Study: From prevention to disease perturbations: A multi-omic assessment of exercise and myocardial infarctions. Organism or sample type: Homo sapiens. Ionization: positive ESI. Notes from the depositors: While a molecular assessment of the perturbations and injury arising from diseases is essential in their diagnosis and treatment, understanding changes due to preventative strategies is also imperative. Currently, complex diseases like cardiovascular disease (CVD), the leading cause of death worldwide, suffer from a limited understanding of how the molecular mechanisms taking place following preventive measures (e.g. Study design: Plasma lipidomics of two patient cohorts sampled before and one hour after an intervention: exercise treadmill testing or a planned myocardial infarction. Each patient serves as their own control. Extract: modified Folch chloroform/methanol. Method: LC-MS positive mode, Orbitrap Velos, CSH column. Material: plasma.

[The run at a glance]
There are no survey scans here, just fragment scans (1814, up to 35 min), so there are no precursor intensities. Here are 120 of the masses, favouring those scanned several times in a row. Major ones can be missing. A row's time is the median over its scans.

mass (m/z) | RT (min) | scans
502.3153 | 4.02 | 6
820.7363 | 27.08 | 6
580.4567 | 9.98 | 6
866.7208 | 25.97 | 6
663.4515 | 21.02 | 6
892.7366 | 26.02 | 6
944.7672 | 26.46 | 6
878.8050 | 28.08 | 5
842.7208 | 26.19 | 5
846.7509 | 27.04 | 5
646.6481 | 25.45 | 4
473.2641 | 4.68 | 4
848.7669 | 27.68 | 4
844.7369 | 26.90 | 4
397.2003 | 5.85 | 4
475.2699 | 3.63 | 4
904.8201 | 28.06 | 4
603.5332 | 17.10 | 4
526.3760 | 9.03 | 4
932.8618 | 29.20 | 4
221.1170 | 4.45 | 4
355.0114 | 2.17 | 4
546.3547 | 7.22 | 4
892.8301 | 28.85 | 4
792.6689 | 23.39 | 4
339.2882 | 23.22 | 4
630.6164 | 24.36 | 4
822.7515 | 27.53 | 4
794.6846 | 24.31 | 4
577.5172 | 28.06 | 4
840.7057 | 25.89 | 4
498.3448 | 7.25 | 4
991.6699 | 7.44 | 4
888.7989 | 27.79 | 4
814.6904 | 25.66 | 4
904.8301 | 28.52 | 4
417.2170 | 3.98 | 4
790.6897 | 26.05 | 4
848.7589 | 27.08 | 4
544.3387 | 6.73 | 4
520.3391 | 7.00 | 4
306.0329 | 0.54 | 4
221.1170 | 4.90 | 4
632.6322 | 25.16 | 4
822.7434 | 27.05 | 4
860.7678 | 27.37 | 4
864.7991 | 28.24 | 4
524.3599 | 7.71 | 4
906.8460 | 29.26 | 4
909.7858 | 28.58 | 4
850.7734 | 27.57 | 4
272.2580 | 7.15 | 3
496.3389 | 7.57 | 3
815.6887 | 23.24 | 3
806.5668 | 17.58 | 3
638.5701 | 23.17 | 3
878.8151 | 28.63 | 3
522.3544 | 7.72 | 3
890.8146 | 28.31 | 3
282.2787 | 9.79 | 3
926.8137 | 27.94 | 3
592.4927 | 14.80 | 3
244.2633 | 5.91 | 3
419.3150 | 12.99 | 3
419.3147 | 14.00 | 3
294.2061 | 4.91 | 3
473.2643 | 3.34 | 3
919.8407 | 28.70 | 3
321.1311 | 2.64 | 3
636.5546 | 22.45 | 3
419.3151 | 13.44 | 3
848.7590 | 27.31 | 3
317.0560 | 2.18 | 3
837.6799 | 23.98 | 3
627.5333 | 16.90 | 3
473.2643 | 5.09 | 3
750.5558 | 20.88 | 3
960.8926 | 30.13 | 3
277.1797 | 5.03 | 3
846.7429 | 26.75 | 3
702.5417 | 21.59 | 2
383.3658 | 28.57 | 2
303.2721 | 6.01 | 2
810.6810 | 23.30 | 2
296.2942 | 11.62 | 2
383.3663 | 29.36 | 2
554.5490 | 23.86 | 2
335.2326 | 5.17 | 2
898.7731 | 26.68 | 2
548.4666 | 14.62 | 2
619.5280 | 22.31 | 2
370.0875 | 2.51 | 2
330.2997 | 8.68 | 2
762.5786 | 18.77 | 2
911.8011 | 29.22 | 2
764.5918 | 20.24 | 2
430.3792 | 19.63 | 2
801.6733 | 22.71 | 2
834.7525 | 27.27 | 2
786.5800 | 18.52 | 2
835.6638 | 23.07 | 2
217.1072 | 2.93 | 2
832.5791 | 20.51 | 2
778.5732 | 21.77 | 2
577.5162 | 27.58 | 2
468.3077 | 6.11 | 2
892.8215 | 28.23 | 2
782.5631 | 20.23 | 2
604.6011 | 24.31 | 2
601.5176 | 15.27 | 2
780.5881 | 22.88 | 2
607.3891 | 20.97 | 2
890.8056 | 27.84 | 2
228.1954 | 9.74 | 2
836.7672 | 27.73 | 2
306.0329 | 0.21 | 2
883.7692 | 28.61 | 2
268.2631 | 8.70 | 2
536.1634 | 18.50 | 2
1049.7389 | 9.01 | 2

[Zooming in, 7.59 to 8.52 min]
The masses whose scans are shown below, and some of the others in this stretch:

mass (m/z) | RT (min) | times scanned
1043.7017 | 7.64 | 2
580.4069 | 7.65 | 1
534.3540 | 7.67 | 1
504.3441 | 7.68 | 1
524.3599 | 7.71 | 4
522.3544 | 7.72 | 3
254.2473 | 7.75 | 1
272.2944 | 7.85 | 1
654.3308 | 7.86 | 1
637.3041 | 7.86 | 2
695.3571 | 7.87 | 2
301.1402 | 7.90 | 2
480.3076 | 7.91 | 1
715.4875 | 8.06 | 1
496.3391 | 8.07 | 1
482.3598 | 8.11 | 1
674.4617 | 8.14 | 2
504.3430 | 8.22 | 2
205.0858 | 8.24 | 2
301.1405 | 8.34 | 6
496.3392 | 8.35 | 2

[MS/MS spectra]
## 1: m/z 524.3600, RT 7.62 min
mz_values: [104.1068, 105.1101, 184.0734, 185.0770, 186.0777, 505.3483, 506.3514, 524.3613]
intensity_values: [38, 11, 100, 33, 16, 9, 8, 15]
Composition C26H53NO7P+; not identified further. The selected precursor is its M+2 isotope peak.

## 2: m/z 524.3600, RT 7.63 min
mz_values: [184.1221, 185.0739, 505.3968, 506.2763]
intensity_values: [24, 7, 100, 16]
Tentative composition C26H53NO7P+. The selected precursor is its M+2 isotope peak.

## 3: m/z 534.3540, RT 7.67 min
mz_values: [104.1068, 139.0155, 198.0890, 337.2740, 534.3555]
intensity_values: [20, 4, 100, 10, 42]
Composition C27H53NO7P+; not identified further.
Peak assignments:
  534.3555 C27H53NO7P+ (precursor)
  337.2740 C21H37O3+
  198.0890 C6H17NO4P+
  139.0155 C3H8O4P+
  104.1068 C5H14NO+
Chance of each structure for C27H53NO7P [M]+:
  CCCCCC=CCC=CCCCCCCCC(=O)OCC(O)COP(=O)(OC)OCC[N+](C)(C)C (in silico): 0.13
  none of these: 0.87

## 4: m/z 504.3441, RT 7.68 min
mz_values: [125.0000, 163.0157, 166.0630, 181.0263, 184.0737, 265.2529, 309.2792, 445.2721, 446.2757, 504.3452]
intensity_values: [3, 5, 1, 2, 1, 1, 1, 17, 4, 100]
Composition C26H51NO6P+; not identified further. Likely class: Glycerophospholipids.
Peak assignments:
  504.3452 C26H51NO6P+ (precursor)
  445.2721 C23H42O6P+
  265.2529 C18H33O+
  184.0737 C5H15NO4P+
  181.0263 C5H10O5P+
  166.0630 C5H13NO3P+
  163.0157 C5H8O4P+
  125.0000 C2H6O4P+

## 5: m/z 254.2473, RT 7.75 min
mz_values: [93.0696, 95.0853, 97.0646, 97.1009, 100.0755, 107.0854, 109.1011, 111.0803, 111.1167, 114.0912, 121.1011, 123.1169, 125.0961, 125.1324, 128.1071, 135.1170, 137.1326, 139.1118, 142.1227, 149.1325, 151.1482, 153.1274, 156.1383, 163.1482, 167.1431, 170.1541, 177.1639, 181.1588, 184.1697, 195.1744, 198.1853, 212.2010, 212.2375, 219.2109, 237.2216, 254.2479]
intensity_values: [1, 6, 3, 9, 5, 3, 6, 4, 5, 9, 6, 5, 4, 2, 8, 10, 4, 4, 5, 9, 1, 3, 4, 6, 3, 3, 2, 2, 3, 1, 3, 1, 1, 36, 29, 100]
Likely formula C16H31NO ([M+H]+, ion C16H32NO+).
Peak assignments:
  254.2479 C16H32NO+ (precursor)
  237.2216 C16H29O+
  219.2109 C16H27+
  198.1853 C12H24NO+
  184.1697 C11H22NO+
  181.1588 C12H21O+
  177.1639 C13H21+
  170.1541 C10H20NO+
  167.1431 C11H19O+
  156.1383 C9H18NO+
  153.1274 C10H17O+
  142.1227 C8H16NO+
  139.1118 C9H15O+
  137.1326 C10H17+
  135.1170 C10H15+
  128.1071 C7H14NO+
  125.1324 C9H17+
  125.0961 C8H13O+
  123.1169 C9H15+
  121.1011 C9H13+
  114.0912 C6H12NO+
  111.1167 C8H15+
  111.0803 C7H11O+
  109.1011 C8H13+
  107.0854 C8H11+
  100.0755 C5H10NO+
  97.1009 C7H13+
  97.0646 C6H9O+
  95.0853 C7H11+

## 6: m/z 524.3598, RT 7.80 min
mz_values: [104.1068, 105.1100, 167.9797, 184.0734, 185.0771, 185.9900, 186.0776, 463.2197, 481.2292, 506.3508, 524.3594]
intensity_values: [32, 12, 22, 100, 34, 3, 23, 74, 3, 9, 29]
Tentative composition C26H53NO7P+. The selected precursor is its M+2 isotope peak.

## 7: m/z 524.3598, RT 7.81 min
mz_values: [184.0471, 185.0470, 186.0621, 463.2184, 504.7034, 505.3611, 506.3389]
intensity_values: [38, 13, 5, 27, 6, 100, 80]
Tentative composition C26H53NO7P+. The selected precursor is its M+2 isotope peak.

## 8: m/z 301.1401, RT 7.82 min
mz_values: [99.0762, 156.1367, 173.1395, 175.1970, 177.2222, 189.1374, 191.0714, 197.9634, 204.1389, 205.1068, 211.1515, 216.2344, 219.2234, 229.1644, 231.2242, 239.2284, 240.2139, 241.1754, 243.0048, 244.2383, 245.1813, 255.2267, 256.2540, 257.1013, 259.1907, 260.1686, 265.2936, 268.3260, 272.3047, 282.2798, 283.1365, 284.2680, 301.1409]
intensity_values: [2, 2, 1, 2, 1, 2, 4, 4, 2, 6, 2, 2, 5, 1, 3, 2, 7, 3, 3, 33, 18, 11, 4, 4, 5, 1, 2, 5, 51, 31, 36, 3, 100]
Composition C16H22NaO4+; not identified further. This ion alone may not settle the call.

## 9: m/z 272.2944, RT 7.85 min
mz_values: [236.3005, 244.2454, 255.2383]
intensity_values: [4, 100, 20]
Composition C17H38NO+; not identified further. A better scan would help confirm this.

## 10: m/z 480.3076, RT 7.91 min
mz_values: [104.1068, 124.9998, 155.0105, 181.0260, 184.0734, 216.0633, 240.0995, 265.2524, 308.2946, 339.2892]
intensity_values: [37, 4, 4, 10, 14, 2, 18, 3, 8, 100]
Composition C23H47NO7P+; not identified further. Likely class: Glycerophospholipids.
Peak assignments:
  339.2892 C21H39O3+
  308.2946 C20H38NO+
  240.0995 C8H19NO5P+
  184.0734 C5H15NO4P+
  181.0260 C5H10O5P+
  104.1068 C5H14NO+

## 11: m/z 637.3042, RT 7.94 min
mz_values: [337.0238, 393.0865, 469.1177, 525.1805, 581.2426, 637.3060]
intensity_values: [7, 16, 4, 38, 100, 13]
Neutral losses: C4H8 to 581.2426. Formula candidates: C29H49O15+ 0.85. Top candidate: [M+H]+ of C29H48O15. Under C29H49O15+: fragments: 581.2426 C25H41O15+, 525.1805 C21H33O15+, 469.1177 C17H25O15+, 393.0865 C11H21O15+.

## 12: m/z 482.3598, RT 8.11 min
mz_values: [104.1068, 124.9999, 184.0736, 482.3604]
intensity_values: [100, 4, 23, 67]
Probably LPC O-16:0, C24H52NO6P, as [M+H]+.
Peak assignments:
  482.3604 C24H53NO6P+ (precursor)
  184.0736 C5H15NO4P+
  124.9999 C2H6O4P+
  104.1068 C5H14NO+

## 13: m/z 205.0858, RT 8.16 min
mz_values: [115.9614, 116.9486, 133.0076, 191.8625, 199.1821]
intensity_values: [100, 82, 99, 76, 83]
Tentative composition C12H13O3+. A better scan would help confirm this.

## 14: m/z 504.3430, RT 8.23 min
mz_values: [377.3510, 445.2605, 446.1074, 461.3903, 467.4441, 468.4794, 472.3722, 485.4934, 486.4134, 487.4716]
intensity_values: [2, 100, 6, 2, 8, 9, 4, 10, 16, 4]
Tentative composition C26H51NO6P+. A better scan would help confirm this.

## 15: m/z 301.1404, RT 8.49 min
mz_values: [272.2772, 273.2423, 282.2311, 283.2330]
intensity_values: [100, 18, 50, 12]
Composition C16H22NaO4+; not identified further. This ion alone may not settle the call. Much of the strong signal is not assigned to this ion.

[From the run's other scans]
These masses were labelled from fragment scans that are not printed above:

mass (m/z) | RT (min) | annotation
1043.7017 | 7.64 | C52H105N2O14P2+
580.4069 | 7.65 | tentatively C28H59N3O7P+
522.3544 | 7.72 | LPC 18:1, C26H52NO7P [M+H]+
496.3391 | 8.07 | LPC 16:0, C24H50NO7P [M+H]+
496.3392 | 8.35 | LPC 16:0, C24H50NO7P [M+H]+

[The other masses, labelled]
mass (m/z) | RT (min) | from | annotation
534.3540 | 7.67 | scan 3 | C27H53NO7P+
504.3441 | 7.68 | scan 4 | C26H51NO6P+
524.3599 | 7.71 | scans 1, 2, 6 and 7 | perhaps an isotope peak of C26H53NO7P+
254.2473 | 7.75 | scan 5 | probably C16H31NO [M+H]+
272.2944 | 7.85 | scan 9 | probably C17H38NO+
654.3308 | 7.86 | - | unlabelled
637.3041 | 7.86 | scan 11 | unlabelled
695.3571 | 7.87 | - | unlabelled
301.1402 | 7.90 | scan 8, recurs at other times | probably C16H22NaO4+ (perhaps background, or a peak's tail)
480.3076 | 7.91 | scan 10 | C23H47NO7P+
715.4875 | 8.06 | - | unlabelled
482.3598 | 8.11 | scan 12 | likely LPC O-16:0, C24H52NO6P [M+H]+
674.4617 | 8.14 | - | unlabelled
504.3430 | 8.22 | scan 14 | tentatively C26H51NO6P+
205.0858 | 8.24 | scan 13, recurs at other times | tentatively C12H13O3+ (perhaps background, or a peak's tail)
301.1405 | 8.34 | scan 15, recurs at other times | probably C16H22NaO4+ (the spectrum may be mixed) (perhaps background, or a peak's tail)